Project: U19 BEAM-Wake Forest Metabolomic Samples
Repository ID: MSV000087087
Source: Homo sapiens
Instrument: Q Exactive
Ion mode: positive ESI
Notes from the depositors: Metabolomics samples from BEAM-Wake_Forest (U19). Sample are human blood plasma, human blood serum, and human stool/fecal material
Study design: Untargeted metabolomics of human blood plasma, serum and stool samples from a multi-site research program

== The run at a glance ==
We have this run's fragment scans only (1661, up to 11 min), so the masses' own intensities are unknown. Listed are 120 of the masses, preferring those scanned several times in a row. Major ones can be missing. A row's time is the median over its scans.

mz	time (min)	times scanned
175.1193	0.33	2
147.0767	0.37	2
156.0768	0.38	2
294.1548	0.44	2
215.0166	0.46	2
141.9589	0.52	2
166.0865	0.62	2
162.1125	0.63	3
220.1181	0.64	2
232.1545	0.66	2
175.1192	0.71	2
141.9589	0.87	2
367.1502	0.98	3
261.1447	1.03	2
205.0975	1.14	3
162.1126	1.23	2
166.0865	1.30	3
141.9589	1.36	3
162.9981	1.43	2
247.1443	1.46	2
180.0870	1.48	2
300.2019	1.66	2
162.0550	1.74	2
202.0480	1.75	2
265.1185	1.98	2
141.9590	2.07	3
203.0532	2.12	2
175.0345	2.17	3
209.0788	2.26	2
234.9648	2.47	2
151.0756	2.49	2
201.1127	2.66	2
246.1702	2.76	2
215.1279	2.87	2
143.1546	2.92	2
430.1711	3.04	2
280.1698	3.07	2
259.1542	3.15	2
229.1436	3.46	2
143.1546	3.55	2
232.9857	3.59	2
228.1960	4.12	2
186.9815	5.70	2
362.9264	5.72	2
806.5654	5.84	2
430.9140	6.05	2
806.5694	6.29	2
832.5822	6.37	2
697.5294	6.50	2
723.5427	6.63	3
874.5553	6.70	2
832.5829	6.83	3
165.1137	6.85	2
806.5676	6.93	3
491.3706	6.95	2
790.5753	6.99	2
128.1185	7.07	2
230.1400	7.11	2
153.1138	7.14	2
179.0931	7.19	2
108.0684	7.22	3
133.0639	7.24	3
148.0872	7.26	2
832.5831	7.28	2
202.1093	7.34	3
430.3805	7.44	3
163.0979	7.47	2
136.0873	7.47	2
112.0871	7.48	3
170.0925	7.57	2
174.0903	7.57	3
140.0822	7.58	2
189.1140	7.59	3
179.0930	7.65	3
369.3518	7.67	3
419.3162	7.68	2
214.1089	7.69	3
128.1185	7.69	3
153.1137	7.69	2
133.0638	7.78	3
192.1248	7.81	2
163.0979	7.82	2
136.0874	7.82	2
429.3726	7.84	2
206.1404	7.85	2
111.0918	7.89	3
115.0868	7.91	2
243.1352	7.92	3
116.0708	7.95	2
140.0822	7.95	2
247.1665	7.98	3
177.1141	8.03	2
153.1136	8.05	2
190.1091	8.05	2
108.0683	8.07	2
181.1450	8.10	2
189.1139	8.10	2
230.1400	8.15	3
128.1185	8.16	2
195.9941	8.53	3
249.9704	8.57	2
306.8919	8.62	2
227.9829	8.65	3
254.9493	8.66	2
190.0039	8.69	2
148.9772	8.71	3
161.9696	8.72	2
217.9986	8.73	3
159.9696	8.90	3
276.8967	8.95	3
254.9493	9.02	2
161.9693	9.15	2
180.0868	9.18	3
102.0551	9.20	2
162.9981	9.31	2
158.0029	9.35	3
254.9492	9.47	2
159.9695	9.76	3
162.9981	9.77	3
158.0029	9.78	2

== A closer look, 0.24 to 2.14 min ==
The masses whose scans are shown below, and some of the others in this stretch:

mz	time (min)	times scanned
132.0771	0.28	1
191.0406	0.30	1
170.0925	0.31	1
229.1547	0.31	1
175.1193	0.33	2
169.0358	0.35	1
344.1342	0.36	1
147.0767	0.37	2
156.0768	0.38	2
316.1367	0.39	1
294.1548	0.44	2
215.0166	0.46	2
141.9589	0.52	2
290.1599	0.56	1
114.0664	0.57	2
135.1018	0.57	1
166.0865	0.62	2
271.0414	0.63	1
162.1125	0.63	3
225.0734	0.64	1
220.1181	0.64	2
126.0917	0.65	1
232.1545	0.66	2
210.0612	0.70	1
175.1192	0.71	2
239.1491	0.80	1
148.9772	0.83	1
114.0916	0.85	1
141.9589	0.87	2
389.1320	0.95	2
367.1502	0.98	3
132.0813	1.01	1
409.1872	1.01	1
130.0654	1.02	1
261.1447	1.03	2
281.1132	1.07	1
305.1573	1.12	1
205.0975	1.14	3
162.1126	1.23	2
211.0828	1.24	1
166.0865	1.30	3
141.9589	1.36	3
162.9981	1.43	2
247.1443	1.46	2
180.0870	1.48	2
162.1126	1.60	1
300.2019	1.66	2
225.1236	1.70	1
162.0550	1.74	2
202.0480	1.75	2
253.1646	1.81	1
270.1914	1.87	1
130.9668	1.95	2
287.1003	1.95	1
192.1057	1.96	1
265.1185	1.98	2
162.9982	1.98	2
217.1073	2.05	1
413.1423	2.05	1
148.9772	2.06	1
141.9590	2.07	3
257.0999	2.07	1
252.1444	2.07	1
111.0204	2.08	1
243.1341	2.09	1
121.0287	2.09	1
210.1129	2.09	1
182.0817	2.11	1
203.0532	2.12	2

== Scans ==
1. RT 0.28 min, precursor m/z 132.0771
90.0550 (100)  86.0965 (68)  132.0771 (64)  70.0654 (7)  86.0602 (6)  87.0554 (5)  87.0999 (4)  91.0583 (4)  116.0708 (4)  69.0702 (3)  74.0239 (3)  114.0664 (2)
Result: [M+H]+ of C4H9N3O2, probably Creatine, CN(CC(=O)O)C(=N)N.
Candidates for C4H9N3O2 [M+H]+, with the chance of each:
- Creatine, CN(CC(=O)O)C(=N)N, p=89%
- other, p=11%

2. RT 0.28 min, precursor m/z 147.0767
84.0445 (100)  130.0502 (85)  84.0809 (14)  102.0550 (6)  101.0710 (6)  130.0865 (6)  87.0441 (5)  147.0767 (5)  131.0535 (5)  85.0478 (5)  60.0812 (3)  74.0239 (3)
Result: Neutral formula C5H10N2O3 ([M+H]+); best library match Glutamine, SMILES NC(=O)CCC(N)C(=O)O.

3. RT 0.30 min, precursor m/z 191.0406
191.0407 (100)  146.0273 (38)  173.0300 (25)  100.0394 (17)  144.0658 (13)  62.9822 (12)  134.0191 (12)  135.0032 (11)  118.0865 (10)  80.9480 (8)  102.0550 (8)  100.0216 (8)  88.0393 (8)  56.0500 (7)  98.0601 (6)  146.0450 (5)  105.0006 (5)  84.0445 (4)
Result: Elutes with scan 2, and the two masses fit one molecule, C5H10N2O3, as [M+H]+ there and [M+2Na-H]+ here. Without that clue: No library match. No formula scored well. Mass differences fit H2O to 173.0300. Low-mass fragments fit 146.0450 C5H8NO4+.

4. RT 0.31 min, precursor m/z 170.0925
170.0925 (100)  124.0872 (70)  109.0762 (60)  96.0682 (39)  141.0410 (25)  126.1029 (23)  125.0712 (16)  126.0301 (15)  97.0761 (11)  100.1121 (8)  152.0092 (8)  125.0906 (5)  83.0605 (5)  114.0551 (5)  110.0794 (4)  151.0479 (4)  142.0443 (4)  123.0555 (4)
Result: [M+H]+ of C7H11N3O2; best candidate, uncertain: 1-Methyl-L-histidine, Cn1cnc(CC(N)C(=O)O)c1.
Candidates for C7H11N3O2 [M+H]+, with the chance of each:
- 1-Methyl-L-histidine, Cn1cnc(CC(N)C(=O)O)c1, p=51%
- 3-methylhistidine, Cn1cncc1CC(N)C(=O)O, p=28%
- other, p=21%

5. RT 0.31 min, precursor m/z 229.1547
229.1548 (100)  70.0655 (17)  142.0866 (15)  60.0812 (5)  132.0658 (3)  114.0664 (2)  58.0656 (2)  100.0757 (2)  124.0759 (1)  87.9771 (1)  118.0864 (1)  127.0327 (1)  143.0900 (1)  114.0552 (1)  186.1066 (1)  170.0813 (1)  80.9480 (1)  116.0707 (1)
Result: [M]+ of C11H21N2O3; best candidate, uncertain: Tmap, CC(C(=O)N1CCCC1C(=O)[O-])[N+](C)(C)C.
Candidates for C11H20N2O3 [M]+, with the chance of each:
- Tmap, CC(C(=O)N1CCCC1C(=O)[O-])[N+](C)(C)C, p=69%
- other, p=31%

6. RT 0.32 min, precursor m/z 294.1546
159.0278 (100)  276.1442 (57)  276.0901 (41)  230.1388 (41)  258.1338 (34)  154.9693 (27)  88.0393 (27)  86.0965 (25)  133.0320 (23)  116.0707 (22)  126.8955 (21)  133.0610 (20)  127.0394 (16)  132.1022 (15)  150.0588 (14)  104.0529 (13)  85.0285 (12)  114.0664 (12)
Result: The ion is C12H24NO7+. A better scan would help confirm this.

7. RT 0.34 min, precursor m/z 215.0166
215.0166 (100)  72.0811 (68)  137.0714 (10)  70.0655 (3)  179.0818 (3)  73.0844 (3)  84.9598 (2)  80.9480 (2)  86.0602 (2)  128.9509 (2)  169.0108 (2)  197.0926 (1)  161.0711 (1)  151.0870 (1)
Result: The ion is C6H8NaO7+.

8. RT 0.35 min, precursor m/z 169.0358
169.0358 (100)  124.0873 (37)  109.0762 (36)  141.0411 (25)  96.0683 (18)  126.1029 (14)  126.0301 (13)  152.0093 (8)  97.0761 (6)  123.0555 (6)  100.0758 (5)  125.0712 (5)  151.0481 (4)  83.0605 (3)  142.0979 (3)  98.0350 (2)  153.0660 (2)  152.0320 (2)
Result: The ion is C5H5N4O3+. A better scan would help confirm this.

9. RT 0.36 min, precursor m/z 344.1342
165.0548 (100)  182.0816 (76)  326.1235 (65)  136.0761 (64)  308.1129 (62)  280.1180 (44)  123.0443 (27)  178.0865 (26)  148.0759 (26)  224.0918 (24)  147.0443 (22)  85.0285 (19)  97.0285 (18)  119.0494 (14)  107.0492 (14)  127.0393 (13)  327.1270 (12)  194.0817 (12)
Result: C15H22NO8+; most likely C15H21NO8 as [M+H]+. No structure assigned.
Candidates for C15H21NO8 [M+H]+, with the chance of each:
- N-(1-deoxy-fructopyranos-1-yl)-tyrosine betaine, O=C(O)C(Cc1ccc(O)cc1)NCC1(O)OCC(O)C(O)C1O, p=18%
- N-Fructosyl tyrosine, O=C(O)C(Cc1ccc(O)cc1)NCC1(O)OC(CO)C(O)C1O, p=17%
- O=C(O)C(Cc1ccc(O)cc1)NCC(=O)C(O)C(O)C(O)CO, p=3%
- other, p=62%

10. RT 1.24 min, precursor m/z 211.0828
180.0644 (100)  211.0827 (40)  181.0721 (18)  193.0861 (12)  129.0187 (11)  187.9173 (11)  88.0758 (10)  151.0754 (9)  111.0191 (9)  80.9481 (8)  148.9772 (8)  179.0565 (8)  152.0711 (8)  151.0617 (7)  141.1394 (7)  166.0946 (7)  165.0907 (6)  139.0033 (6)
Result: Best ion formula, uncertain: C8H11N4O3+.

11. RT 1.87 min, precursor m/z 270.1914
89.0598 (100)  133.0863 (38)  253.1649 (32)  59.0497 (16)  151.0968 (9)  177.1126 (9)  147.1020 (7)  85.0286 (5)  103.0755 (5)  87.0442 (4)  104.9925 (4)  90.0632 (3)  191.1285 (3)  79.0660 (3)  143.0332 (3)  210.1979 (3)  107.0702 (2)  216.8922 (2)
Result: C11H28NO6+; most likely C11H24O6 as [M+NH4]+. No structure assigned.
Candidates for C11H24O6 [M+NH4]+, with the chance of each:
- CC(CO)OCCOCCOCCOCCO (in silico), p=10%
- CC(O)COCCOCCOCCOCCO, p=10%
- 2,5,8,11,14-Pentaoxahexadecan-16-ol, COCCOCCOCCOCCOCCO, p=7%
- other, p=73%

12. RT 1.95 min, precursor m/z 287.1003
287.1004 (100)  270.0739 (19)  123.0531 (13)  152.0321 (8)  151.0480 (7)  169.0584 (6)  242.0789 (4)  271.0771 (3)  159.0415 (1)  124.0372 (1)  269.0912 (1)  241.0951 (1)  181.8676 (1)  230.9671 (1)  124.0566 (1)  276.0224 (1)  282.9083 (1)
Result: Putatively Phenylacetylglutamine (C13H16N2O4, [M+Na]+): NC(=O)CCC(NC(=O)Cc1ccccc1)C(=O)O

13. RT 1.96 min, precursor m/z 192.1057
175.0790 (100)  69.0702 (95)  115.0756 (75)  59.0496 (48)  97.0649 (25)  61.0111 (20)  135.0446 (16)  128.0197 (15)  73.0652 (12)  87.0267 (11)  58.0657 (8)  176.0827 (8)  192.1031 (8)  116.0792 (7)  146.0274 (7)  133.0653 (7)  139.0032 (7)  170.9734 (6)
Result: The ion is C8H18NO2S+.

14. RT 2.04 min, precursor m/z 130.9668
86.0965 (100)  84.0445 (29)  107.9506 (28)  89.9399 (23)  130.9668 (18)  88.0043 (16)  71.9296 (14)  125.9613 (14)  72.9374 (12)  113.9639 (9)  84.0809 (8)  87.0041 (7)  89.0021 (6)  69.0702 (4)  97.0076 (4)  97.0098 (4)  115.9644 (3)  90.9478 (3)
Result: Reads as iron adduct ion (FeC2H5NO2+).

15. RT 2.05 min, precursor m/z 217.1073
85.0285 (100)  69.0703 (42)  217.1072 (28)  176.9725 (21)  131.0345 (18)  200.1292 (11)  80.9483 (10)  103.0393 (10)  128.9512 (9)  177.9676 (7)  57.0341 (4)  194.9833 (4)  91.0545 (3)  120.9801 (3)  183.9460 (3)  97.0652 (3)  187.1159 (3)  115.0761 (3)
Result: C10H17O5+; most likely C10H16O5 as [M+H]+. No structure assigned.

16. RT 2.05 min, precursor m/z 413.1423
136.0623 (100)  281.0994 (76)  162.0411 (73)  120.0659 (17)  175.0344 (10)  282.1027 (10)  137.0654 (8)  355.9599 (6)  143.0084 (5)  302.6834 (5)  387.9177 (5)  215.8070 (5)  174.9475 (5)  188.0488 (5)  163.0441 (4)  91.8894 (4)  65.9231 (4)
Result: Formula C15H20N6O8, ion [M+H]+. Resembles N6-Threonylcarbamoyladenosine (CC(O)C(NC(=O)Nc1ncnc2c1ncn2C1OC(CO)C(O)C1O)C(=O)O) but not peak for peak; possibly an isomer.

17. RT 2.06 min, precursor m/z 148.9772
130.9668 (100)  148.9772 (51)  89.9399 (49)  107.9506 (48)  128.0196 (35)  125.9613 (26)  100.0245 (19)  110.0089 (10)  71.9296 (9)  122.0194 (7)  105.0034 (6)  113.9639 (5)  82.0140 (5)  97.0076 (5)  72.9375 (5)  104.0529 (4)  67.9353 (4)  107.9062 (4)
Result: Reads as inorganic or metal-containing ion.

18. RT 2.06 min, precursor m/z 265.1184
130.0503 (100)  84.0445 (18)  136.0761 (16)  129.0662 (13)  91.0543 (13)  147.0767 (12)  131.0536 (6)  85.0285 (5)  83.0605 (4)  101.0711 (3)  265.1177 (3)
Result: Elutes with scan 12, and the two masses fit one molecule, C13H16N2O4, as [M+Na]+ there and [M+H]+ here. Level 2: Phenylacetylglutamine | C13H16N2O4 | [M+H]+ | C(CC(N)=O)C(NC(=O)Cc1ccccc1)C(=O)O

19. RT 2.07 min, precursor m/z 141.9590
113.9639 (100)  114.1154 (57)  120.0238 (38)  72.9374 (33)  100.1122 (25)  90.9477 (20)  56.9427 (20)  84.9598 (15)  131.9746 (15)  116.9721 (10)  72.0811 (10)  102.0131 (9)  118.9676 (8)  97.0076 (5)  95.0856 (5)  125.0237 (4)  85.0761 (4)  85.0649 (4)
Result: Reads as inorganic or metal-containing ion.

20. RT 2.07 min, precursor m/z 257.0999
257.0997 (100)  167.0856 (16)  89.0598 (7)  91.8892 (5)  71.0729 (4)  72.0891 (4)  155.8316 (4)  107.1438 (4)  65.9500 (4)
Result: The ion is C10H18NaO6+. Another ion of the same compound would help confirm this.

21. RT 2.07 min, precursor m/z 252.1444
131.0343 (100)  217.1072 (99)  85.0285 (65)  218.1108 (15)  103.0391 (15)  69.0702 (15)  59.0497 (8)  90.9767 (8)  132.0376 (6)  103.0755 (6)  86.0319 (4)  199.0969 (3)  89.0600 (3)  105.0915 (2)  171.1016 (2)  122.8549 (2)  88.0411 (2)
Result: C10H22NO6+; most likely C10H18O6 as [M+NH4]+. No structure assigned.

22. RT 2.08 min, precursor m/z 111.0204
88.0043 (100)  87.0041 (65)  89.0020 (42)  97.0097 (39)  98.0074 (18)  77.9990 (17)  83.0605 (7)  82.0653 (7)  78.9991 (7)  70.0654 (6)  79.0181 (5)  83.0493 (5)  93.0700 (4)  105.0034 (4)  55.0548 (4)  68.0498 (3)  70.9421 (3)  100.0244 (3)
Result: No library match. No formula scored well.

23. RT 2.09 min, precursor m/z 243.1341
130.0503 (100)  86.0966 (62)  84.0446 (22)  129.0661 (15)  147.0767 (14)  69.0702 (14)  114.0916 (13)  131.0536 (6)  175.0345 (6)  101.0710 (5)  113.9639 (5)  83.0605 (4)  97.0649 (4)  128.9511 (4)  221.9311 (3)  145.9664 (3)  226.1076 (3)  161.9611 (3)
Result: C11H19N2O4+; most likely C11H18N2O4 as [M+H]+. No structure assigned. Class: Carboxylic acids and derivatives.

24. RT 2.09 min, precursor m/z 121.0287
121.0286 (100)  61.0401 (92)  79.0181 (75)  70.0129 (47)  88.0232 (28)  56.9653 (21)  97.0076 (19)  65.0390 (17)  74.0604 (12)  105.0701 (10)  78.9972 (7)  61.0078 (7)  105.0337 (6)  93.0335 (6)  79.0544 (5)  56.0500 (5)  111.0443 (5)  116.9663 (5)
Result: Best ion formula, uncertain: C7H5O2+. Possibly formed in the source.

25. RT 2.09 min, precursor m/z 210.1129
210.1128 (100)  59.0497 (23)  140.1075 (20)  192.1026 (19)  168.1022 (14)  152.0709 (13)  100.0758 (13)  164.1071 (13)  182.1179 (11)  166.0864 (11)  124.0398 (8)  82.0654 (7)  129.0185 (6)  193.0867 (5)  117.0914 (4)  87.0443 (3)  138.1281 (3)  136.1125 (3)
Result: The ion is C11H16NO3+.

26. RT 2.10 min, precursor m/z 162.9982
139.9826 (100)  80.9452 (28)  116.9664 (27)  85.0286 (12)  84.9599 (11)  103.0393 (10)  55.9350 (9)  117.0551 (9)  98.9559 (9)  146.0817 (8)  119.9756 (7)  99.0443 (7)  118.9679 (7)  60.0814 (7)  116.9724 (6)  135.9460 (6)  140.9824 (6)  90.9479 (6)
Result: Reads as inorganic or metal-containing ion.

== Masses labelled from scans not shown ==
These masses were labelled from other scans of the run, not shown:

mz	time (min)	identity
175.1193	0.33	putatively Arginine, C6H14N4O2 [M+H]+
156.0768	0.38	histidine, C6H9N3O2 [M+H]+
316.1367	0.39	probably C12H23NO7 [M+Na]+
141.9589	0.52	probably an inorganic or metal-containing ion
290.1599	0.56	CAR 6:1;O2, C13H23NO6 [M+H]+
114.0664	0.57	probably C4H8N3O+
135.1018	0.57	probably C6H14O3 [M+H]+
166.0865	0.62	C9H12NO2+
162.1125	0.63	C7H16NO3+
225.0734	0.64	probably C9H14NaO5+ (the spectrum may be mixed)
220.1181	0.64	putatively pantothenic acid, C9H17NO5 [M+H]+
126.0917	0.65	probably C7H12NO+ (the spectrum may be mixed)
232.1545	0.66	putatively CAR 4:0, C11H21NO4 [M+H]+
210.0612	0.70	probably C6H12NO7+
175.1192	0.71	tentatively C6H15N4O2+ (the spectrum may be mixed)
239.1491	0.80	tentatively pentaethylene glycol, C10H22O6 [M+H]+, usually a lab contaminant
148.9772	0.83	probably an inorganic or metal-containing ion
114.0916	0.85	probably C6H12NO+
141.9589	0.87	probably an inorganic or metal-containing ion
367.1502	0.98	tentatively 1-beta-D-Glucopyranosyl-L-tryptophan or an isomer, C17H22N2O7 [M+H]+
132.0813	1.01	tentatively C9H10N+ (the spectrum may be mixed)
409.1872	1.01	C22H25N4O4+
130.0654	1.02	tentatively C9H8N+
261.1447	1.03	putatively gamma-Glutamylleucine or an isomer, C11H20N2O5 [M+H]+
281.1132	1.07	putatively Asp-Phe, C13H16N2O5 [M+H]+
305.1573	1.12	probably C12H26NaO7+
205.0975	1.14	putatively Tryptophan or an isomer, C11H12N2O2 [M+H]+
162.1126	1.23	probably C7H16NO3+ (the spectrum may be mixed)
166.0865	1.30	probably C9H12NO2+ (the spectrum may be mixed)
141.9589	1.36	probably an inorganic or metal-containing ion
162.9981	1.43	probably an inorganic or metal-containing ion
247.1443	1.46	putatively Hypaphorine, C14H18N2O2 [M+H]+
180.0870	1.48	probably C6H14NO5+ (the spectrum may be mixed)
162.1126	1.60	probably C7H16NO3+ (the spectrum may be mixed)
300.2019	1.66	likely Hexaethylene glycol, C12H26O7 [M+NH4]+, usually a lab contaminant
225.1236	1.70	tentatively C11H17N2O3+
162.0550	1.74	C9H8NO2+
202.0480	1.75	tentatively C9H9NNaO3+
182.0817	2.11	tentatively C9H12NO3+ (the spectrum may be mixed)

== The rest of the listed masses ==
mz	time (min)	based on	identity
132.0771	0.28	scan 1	likely Creatine, C4H9N3O2 [M+H]+
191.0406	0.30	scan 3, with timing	probably [M+2Na-H]+ of the molecule that gives 147.0767 (putatively Glutamine)
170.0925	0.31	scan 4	tentatively 1-Methyl-L-histidine, C7H11N3O2 [M+H]+
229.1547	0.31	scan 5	tentatively Tmap, C11H21N2O3 [M]+
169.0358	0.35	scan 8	probably C5H5N4O3+
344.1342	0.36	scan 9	probably C15H21NO8 [M+H]+
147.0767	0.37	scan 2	putatively Glutamine, C5H10N2O3 [M+H]+
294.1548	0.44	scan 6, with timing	probably [M+H]+ of the molecule that gives 316.1367 (C12H23NO7)
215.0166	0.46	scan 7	probably C6H8NaO7+
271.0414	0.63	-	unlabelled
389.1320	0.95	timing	probably [M+Na]+ of the molecule that gives 367.1502 (tentatively 1-beta-D-Glucopyranosyl-L-tryptophan or an isomer)
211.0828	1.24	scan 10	tentatively C8H11N4O3+
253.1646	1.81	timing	probably [M+H]+ of the molecule that gives 270.1914 (C11H24O6)
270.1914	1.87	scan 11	probably C11H24O6 [M+NH4]+
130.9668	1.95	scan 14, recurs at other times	probably an iron adduct ion (perhaps background, or a peak's tail)
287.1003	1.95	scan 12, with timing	probably [M+Na]+ of the molecule that gives 265.1185 (putatively Phenylacetylglutamine)
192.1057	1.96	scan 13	C8H18NO2S+
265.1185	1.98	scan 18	putatively Phenylacetylglutamine, C13H16N2O4 [M+H]+
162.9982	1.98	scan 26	probably an inorganic or metal-containing ion
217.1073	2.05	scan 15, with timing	probably [M+H-H2O]+ of the molecule that gives 252.1444 (C10H18O6)
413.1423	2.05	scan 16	tentatively N6-Threonylcarbamoyladenosine or an isomer, C15H20N6O8 [M+H]+
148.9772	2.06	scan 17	probably an inorganic or metal-containing ion
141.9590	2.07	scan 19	probably an inorganic or metal-containing ion
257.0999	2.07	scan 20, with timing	probably [M+Na]+ of the molecule that gives 252.1444 (C10H18O6)
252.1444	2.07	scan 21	probably C10H18O6 [M+NH4]+
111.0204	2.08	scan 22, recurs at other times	unlabelled (perhaps background, or a peak's tail)
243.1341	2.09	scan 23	probably C11H18N2O4 [M+H]+
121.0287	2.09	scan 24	tentatively C7H5O2+
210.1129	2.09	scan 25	C11H16NO3+
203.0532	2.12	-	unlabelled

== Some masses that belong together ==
- At 0.37 min, 2 masses probably come from one molecule, putatively Glutamine (C5H10N2O3): 147.0767 [M+H]+ and 191.0406 [M+2Na-H]+.
- At 0.39 min, 2 masses probably come from one molecule, C12H23NO7: 316.1367 [M+Na]+ and 294.1548 [M+H]+.
- At 0.98 min, 2 masses probably come from one molecule, tentatively 1-beta-D-Glucopyranosyl-L-tryptophan or an isomer (C17H22N2O7): 367.1502 [M+H]+ and 389.1320 [M+Na]+.
- At 1.87 min, 2 masses probably come from one molecule, C11H24O6: 270.1914 [M+NH4]+ and 253.1646 [M+H]+.
- At 1.98 min, 2 masses probably come from one molecule, putatively Phenylacetylglutamine (C13H16N2O4): 265.1185 [M+H]+ and 287.1003 [M+Na]+.
- At 2.07 min, 3 masses probably come from one molecule, C10H18O6: 252.1444 [M+NH4]+, 257.0999 [M+Na]+ and 217.1073 [M+H-H2O]+.